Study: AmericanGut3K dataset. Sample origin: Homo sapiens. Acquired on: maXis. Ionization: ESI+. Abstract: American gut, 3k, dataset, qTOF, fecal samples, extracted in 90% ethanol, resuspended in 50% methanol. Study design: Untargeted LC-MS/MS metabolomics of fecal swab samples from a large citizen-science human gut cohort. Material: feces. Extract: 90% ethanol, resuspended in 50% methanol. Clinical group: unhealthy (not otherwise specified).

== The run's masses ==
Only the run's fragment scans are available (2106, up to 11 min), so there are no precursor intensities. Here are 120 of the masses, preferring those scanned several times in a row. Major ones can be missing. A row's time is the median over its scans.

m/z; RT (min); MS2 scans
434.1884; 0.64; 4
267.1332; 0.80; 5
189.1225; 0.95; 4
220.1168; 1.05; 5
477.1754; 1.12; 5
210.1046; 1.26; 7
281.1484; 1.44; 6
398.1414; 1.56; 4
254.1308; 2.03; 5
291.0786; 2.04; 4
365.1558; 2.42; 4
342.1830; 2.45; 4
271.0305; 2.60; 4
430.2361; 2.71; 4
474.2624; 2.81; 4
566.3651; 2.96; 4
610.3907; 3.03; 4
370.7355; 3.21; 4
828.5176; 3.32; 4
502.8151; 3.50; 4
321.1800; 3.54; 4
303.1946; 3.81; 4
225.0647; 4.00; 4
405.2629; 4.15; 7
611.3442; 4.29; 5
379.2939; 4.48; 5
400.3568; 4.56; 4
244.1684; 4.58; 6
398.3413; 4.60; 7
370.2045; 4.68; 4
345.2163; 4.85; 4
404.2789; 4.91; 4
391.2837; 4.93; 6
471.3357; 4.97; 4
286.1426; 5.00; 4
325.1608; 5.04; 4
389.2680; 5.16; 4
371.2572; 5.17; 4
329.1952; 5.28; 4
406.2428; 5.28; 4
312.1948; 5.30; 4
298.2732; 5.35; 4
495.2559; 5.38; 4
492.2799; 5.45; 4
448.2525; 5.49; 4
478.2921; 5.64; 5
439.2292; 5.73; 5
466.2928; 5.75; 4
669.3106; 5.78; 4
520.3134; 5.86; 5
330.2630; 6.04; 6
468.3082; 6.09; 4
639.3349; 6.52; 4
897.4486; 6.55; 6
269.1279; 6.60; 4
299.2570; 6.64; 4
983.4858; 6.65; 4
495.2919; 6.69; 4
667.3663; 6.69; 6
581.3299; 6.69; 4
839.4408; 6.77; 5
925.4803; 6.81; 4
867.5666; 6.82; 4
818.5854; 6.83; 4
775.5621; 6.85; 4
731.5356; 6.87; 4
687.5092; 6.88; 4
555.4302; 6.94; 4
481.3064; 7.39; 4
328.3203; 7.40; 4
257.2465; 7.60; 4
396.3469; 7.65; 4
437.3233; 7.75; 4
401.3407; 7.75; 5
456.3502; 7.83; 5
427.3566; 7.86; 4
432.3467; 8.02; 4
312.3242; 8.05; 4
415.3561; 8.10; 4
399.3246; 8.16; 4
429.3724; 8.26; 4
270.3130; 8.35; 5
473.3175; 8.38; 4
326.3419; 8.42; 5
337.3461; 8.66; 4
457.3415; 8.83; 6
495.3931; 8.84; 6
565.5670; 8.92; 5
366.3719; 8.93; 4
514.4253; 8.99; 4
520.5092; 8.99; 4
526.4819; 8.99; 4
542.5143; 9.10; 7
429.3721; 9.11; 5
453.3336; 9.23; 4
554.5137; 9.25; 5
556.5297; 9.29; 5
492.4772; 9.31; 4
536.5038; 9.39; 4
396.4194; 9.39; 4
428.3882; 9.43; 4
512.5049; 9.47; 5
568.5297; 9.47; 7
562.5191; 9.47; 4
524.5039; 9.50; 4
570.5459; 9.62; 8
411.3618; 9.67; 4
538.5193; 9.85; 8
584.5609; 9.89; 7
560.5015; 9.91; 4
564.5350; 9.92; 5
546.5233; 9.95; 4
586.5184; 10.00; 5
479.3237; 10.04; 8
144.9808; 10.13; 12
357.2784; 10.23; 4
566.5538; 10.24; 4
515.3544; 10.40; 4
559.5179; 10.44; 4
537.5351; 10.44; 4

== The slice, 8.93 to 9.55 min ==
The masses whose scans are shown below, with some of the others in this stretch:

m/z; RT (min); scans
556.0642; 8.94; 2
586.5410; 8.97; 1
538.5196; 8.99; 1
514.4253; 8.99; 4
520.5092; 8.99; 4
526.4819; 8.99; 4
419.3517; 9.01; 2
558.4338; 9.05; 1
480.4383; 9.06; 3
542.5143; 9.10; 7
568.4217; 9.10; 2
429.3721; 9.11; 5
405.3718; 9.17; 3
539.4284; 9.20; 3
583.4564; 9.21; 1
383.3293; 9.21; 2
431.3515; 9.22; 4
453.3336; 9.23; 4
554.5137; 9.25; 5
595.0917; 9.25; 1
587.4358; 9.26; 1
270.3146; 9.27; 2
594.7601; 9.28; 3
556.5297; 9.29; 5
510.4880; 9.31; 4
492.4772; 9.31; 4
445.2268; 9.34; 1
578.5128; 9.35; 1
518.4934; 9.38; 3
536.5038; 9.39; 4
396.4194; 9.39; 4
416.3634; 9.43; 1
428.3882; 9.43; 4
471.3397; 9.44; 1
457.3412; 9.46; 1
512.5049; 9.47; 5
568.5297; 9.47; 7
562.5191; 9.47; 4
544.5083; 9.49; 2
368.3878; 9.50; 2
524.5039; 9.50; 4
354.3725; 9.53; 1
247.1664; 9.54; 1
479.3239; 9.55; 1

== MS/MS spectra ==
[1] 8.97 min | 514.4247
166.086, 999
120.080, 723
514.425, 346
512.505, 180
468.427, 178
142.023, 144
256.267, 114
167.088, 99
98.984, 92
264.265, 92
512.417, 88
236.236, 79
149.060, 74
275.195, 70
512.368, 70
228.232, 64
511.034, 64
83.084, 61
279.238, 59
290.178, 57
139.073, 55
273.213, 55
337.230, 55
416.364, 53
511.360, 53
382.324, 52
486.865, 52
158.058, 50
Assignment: Ion C33H56NO3+, likely [M+H]+ of C33H55NO3; structure open. Confidence 0.83.
Annotated peaks: 514.425 = precursor | 264.265 = C18H34N+ | 236.236 = C16H30N+ | 228.232 = C14H30NO+ | 166.086 = C9H12NO2+ | 158.058 = C10H8NO+ | 149.060 = C9H9O2+ | 120.080 = C8H10N+ | 83.084 = C6H11+

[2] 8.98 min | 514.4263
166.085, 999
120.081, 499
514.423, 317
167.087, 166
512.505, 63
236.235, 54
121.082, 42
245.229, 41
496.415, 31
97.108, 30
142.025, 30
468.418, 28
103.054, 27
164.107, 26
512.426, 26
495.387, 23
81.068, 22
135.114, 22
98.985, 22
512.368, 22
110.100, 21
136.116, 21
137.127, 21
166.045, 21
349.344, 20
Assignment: Ion C33H56NO3+, likely [M+H]+ of C33H55NO3; structure open. Confidence 0.96. Likely class: Carboxylic acids and derivatives.
Annotated peaks: 514.423 = precursor | 236.235 = C16H30N+ | 166.085 = C9H12NO2+ | 120.081 = C8H10N+

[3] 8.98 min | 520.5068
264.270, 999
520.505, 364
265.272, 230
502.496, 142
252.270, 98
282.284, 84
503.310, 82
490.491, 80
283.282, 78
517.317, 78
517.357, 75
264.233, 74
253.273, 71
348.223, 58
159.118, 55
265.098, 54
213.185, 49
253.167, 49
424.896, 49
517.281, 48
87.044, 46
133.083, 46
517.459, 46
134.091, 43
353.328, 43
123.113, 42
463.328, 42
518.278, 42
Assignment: Composition C34H66NO2+; not identified further.

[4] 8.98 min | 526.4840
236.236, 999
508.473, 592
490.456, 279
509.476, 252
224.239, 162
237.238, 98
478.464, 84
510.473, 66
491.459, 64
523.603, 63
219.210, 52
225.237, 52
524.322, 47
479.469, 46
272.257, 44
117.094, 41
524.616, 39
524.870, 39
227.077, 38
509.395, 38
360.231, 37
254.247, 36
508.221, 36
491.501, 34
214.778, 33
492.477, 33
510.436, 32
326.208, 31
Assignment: Composition C32H64NO4+; not identified further. Confidence 1.00.
Annotated peaks: 490.456 = C32H60NO2+ | 272.257 = C16H34NO2+ | 236.236 = C16H30N+ | 219.210 = C16H27+

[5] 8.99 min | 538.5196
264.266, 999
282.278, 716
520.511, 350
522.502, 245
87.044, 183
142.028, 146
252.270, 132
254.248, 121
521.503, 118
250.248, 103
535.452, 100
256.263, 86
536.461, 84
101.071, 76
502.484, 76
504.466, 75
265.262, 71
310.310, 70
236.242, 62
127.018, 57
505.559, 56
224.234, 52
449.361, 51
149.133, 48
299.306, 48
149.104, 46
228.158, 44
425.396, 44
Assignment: Cer 18:1;O2/16:0, C34H67NO3, [M+H]+; ceramide by its class-specific fragments. Double-bond positions are not determined.
Annotated peaks: 425.396 = C27H53O3+ | 310.310 = C20H40NO+ | 282.278 = C18H36NO+ | 264.266 = C18H34N+ | 256.263 = C16H34NO+ | 228.158 = C12H22NO3+ | 224.234 = C15H30N+ | 149.133 = C11H17+ | 87.044 = C4H7O2+

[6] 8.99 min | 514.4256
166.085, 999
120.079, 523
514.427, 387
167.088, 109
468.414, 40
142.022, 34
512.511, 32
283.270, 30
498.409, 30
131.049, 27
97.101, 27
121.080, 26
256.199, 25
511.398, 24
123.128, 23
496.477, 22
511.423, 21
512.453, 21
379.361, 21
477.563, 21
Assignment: Ion C33H56NO3+, likely [M+H]+ of C33H55NO3; structure open. Confidence 0.96.
Annotated peaks: 514.427 = precursor | 166.085 = C9H12NO2+ | 120.079 = C8H10N+

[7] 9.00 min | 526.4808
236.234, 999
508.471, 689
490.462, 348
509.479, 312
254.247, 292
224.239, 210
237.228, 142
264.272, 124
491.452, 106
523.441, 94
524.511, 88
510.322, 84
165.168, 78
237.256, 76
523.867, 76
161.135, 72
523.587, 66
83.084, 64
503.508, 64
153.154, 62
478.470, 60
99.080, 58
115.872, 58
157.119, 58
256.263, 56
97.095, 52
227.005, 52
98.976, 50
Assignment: Composition C32H64NO4+; not identified further. Confidence 0.99. Likely class: Sphingolipids.
Annotated peaks: 508.471 = C32H62NO3+ | 490.462 = C32H60NO2+ | 256.263 = C16H34NO+ | 254.247 = C16H32NO+ | 237.256 = C17H33+ | 236.234 = C16H30N+ | 99.080 = C6H11O+ | 83.084 = C6H11+

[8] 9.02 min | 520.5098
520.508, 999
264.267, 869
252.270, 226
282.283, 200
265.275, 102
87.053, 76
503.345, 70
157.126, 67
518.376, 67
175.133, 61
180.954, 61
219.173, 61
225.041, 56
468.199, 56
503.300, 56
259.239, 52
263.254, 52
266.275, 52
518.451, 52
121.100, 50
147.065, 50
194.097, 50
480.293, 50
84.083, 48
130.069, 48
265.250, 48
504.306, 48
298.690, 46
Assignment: Appears at about the same time as scan 5, and the two masses fit one molecule, C34H67NO3, as [M+H]+ there and [M+H-H2O]+ here. So this ion is probably C34H66NO2+.
Annotated peaks: 520.508 = precursor | 265.250 = C18H33O+ | 264.267 = C18H34N+ | 259.239 = C19H31+ | 219.173 = C15H23O+ | 121.100 = C9H13+

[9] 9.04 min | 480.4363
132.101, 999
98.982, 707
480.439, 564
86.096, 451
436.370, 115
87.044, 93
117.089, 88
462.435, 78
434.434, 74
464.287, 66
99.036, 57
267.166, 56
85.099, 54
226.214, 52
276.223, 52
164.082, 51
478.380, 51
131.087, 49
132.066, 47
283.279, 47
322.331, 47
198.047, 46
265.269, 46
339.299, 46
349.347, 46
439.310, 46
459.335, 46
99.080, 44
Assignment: Ion C30H58NO3+, likely [M+H]+ of C30H57NO3; structure open. A better scan would help confirm this. Confidence 0.73.
Annotated peaks: 480.439 = precursor | 434.434 = C29H56NO+ | 226.214 = C14H28NO+ | 132.101 = C6H14NO2+ | 117.089 = C6H13O2+ | 99.080 = C6H11O+ | 87.044 = C4H7O2+ | 86.096 = C5H12N+

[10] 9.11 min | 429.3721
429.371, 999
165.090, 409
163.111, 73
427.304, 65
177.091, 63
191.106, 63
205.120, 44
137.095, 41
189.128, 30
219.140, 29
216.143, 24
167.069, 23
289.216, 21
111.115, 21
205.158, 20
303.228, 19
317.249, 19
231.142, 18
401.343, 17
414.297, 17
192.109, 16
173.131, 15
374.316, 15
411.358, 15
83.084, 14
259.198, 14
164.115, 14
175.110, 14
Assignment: Composition C29H49O2+; not identified further. Confidence 0.96.
Annotated peaks: 429.371 = precursor | 303.228 = C20H31O2+ | 289.216 = C19H29O2+ | 205.158 = C14H21O+ | 205.120 = C13H17O2+ | 191.106 = C12H15O2+ | 177.091 = C11H13O2+ | 165.090 = C10H13O2+ | 163.111 = C11H15O+ | 137.095 = C9H13O+ | 111.115 = C8H15+

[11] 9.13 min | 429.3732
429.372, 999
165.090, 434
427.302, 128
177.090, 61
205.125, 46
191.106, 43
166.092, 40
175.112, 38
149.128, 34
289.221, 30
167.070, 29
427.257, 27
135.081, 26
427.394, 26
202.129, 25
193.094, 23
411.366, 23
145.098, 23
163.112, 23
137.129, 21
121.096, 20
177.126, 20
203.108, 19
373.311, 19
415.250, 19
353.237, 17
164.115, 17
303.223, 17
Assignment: Composition C29H49O2+; not identified further. Confidence 0.92.
Annotated peaks: 429.372 = precursor | 191.106 = C12H15O2+ | 177.126 = C12H17O+ | 177.090 = C11H13O2+ | 165.090 = C10H13O2+

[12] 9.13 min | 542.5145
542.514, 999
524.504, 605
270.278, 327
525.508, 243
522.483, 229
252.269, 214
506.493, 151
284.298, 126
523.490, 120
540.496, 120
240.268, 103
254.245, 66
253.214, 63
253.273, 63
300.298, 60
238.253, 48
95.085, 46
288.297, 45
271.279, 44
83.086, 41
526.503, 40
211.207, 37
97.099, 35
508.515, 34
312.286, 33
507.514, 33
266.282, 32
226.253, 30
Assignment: Ion C33H68NO4+, likely [M+H]+ of C33H67NO4; structure open. Confidence 0.96. Likely class: Sphingolipids.
Annotated peaks: 542.514 = precursor | 524.504 = C33H66NO3+ | 506.493 = C33H64NO2+ | 312.286 = C19H38NO2+ | 270.278 = C17H36NO+ | 266.282 = C18H36N+ | 254.245 = C16H32NO+ | 253.214 = C16H29O2+ | 252.269 = C17H34N+ | 240.268 = C16H34N+ | 238.253 = C16H32N+ | 226.253 = C15H32N+ | 95.085 = C7H11+

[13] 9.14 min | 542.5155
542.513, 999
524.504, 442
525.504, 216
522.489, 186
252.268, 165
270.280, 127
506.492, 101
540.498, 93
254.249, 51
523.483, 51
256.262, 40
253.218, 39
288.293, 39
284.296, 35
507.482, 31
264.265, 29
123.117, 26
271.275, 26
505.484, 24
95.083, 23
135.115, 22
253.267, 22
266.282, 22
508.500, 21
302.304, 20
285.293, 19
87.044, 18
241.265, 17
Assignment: Ion C33H68NO4+, likely [M+H]+ of C33H67NO4; structure open. Confidence 0.96.
Annotated peaks: 542.513 = precursor | 524.504 = C33H66NO3+ | 506.492 = C33H64NO2+ | 302.304 = C18H40NO2+ | 266.282 = C18H36N+ | 264.265 = C18H34N+ | 256.262 = C16H34NO+ | 252.268 = C17H34N+ | 135.115 = C10H15+ | 87.044 = C4H7O2+

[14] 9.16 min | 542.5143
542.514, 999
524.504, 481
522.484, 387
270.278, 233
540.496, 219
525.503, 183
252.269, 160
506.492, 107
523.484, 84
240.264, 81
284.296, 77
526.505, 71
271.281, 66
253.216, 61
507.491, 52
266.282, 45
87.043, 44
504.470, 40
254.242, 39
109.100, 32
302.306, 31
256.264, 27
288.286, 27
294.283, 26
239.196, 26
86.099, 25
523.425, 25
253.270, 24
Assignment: Ion C33H68NO4+, likely [M+H]+ of C33H67NO4; structure open. Confidence 0.98. Likely class: Sphingolipids.
Annotated peaks: 542.514 = precursor | 524.504 = C33H66NO3+ | 506.492 = C33H64NO2+ | 288.286 = C17H38NO2+ | 270.278 = C17H36NO+ | 266.282 = C18H36N+ | 256.264 = C16H34NO+ | 253.216 = C16H29O2+ | 252.269 = C17H34N+ | 109.100 = C8H13+ | 87.043 = C4H7O2+

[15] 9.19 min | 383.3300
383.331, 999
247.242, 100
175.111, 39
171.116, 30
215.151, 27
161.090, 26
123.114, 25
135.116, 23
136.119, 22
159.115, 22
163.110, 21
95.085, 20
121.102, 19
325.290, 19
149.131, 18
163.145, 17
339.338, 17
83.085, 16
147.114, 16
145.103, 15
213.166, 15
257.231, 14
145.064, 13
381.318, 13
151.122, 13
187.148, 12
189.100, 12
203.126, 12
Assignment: Composition C27H43O+; not identified further. Confidence 0.97.
Candidates for C27H42O [M+H]+, with the chance of each: 0.14 CC(C)CCCC(C)C1CCC2C3=CC=C4CC(=O)CCC4(C)C3CCC21C | 0.04 C=C1CCC(=O)CC1=CC=C1CCCC2(C)C1CCC2C(C)CCCC(C)C | 0.82 none of these
Annotated peaks: 383.331 = precursor | 247.242 = C18H31+ | 187.148 = C14H19+ | 175.111 = C12H15O+ | 171.116 = C13H15+ | 163.110 = C11H15O+ | 159.115 = C12H15+ | 149.131 = C11H17+ | 145.064 = C10H9O+ | 135.116 = C10H15+ | 121.102 = C9H13+ | 95.085 = C7H11+ | 83.085 = C6H11+

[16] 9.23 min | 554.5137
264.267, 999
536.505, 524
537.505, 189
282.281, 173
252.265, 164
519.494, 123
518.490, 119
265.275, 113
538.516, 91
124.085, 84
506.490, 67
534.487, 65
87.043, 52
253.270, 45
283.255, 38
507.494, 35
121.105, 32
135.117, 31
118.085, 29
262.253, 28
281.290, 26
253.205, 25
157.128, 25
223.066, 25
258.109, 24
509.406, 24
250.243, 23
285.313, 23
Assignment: Ion C34H68NO4+, likely [M+H]+ of C34H67NO4; structure open. Confidence 0.97.
Annotated peaks: 518.490 = C34H64NO2+ | 506.490 = C33H64NO2+ | 264.267 = C18H34N+ | 252.265 = C17H34N+ | 87.043 = C4H7O2+

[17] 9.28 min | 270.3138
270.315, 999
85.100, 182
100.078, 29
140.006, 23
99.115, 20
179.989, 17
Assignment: Composition C18H40N+; not identified further. Confidence 1.00. Likely class: Organonitrogen compounds.
Annotated peaks: 270.315 = precursor | 99.115 = C7H15+ | 85.100 = C6H13+

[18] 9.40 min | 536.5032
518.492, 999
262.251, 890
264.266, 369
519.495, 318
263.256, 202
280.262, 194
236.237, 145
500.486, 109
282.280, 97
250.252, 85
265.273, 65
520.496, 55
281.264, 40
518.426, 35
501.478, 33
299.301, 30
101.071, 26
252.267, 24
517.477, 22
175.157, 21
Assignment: ceramide; Cer 34:2;O2; C34H65NO3; [M+H]+.
Annotated peaks: 518.492 = C34H64NO2+ | 280.262 = C18H34NO+ | 264.266 = C18H34N+ | 262.251 = C18H32N+ | 250.252 = C17H32N+ | 236.237 = C16H30N+

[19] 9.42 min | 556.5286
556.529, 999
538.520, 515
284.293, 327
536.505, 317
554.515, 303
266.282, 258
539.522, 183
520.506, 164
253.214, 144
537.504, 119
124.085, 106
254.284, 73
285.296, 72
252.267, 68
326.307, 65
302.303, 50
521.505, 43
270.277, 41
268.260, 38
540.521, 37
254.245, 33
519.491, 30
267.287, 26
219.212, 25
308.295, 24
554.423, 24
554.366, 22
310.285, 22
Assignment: Ion C34H70NO4+, likely [M+H]+ of C34H69NO4; structure open. Confidence 0.98.
Annotated peaks: 556.529 = precursor | 538.520 = C34H68NO3+ | 520.506 = C34H66NO2+ | 302.303 = C18H40NO2+ | 284.293 = C18H38NO+ | 270.277 = C17H36NO+ | 268.260 = C17H34NO+ | 266.282 = C18H36N+ | 254.284 = C17H36N+ | 254.245 = C16H32NO+ | 253.214 = C16H29O2+ | 252.267 = C17H34N+

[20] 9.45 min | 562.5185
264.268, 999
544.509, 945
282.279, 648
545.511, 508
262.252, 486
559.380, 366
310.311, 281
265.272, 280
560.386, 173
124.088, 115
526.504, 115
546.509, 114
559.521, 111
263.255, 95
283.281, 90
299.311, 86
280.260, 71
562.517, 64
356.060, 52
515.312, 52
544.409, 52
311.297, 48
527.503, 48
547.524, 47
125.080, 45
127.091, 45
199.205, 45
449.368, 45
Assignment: ceramide; Cer 36:3;O2; C36H67NO3; [M+H]+. Sum composition; the individual chains are not resolved.
Annotated peaks: 562.517 = precursor | 544.509 = C36H66NO2+ | 310.311 = C20H40NO+ | 282.279 = C18H36NO+ | 280.260 = C18H34NO+ | 264.268 = C18H34N+ | 262.252 = C18H32N+ | 199.205 = C13H27O+

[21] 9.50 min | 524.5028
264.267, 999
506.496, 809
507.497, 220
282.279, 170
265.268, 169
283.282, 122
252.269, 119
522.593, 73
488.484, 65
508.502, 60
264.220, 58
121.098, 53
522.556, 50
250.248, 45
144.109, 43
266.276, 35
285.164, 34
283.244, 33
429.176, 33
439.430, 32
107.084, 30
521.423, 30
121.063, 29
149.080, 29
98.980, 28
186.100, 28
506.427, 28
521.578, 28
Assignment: Cer 18:1;O2/15:0, C33H65NO3, [M+H]+; ceramide by its class-specific fragments.
Annotated peaks: 282.279 = C18H36NO+ | 264.267 = C18H34N+

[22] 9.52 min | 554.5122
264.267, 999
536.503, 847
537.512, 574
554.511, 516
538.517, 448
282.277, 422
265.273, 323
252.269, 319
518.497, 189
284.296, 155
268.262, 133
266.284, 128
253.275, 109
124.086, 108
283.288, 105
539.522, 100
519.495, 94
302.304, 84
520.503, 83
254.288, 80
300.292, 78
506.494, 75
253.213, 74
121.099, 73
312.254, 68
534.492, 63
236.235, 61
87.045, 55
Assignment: Ion C34H68NO4+, likely [M+H]+ of C34H67NO4; structure open. Confidence 0.95.
Annotated peaks: 554.511 = precursor | 536.503 = C34H66NO3+ | 302.304 = C18H40NO2+ | 282.277 = C18H36NO+ | 268.262 = C17H34NO+ | 266.284 = C18H36N+ | 264.267 = C18H34N+ | 253.213 = C16H29O2+ | 252.269 = C17H34N+ | 236.235 = C16H30N+ | 121.099 = C9H13+

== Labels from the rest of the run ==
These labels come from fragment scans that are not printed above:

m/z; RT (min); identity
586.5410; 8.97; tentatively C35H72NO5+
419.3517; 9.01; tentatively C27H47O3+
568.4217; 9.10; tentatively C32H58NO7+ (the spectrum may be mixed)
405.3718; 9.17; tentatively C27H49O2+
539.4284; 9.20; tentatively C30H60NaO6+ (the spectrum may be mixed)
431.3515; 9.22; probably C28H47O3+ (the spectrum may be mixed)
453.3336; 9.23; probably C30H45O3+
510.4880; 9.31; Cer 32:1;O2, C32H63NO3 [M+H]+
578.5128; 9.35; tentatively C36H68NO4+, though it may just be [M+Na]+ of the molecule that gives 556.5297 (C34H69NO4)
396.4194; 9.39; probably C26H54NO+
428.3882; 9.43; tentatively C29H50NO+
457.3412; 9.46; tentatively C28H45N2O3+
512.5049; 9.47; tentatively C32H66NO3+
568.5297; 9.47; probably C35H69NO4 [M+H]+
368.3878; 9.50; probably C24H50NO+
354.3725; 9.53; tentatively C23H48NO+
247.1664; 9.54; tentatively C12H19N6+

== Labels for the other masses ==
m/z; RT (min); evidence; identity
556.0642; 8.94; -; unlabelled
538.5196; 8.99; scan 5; Cer 18:1;O2/16:0, C34H67NO3 [M+H]+
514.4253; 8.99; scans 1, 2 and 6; probably C33H55NO3 [M+H]+
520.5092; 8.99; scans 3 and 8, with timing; probably [M+H-H2O]+ of the molecule that gives 538.5196 (Cer 18:1;O2/16:0)
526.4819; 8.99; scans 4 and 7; C32H64NO4+
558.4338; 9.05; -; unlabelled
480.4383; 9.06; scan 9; probably C30H57NO3 [M+H]+
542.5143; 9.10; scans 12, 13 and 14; probably C33H67NO4 [M+H]+
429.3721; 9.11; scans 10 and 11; C29H49O2+
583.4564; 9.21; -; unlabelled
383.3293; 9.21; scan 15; C27H43O+
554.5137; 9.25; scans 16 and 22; probably C34H67NO4 [M+H]+
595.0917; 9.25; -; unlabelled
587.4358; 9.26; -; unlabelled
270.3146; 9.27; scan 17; C18H40N+
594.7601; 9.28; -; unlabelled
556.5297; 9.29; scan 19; probably C34H69NO4 [M+H]+
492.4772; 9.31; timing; probably [M+H-H2O]+ of the molecule that gives 510.4880 (Cer 32:1;O2)
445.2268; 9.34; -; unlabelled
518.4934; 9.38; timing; probably [M+H-H2O]+ of the molecule that gives 536.5038 (Cer 34:2;O2)
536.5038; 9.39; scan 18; Cer 34:2;O2, C34H65NO3 [M+H]+
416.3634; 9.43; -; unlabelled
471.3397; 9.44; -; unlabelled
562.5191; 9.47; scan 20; Cer 36:3;O2, C36H67NO3 [M+H]+
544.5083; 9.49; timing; probably [M+H-H2O]+ of the molecule that gives 562.5191 (Cer 36:3;O2)
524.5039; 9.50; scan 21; Cer 18:1;O2/15:0, C33H65NO3 [M+H]+
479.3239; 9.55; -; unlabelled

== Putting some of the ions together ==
- At 8.99 min, 2 masses probably come from one molecule, Cer 18:1;O2/16:0 (C34H67NO3): 538.5196 [M+H]+ and 520.5092 [M+H-H2O]+.
- At 9.31 min, 2 masses probably come from one molecule, Cer 32:1;O2 (C32H63NO3): 510.4880 [M+H]+ and 492.4772 [M+H-H2O]+.
- At 9.39 min, 2 masses probably come from one molecule, Cer 34:2;O2 (C34H65NO3): 536.5038 [M+H]+ and 518.4934 [M+H-H2O]+.
- At 9.47 min, 2 masses probably come from one molecule, Cer 36:3;O2 (C36H67NO3): 562.5191 [M+H]+ and 544.5083 [M+H-H2O]+.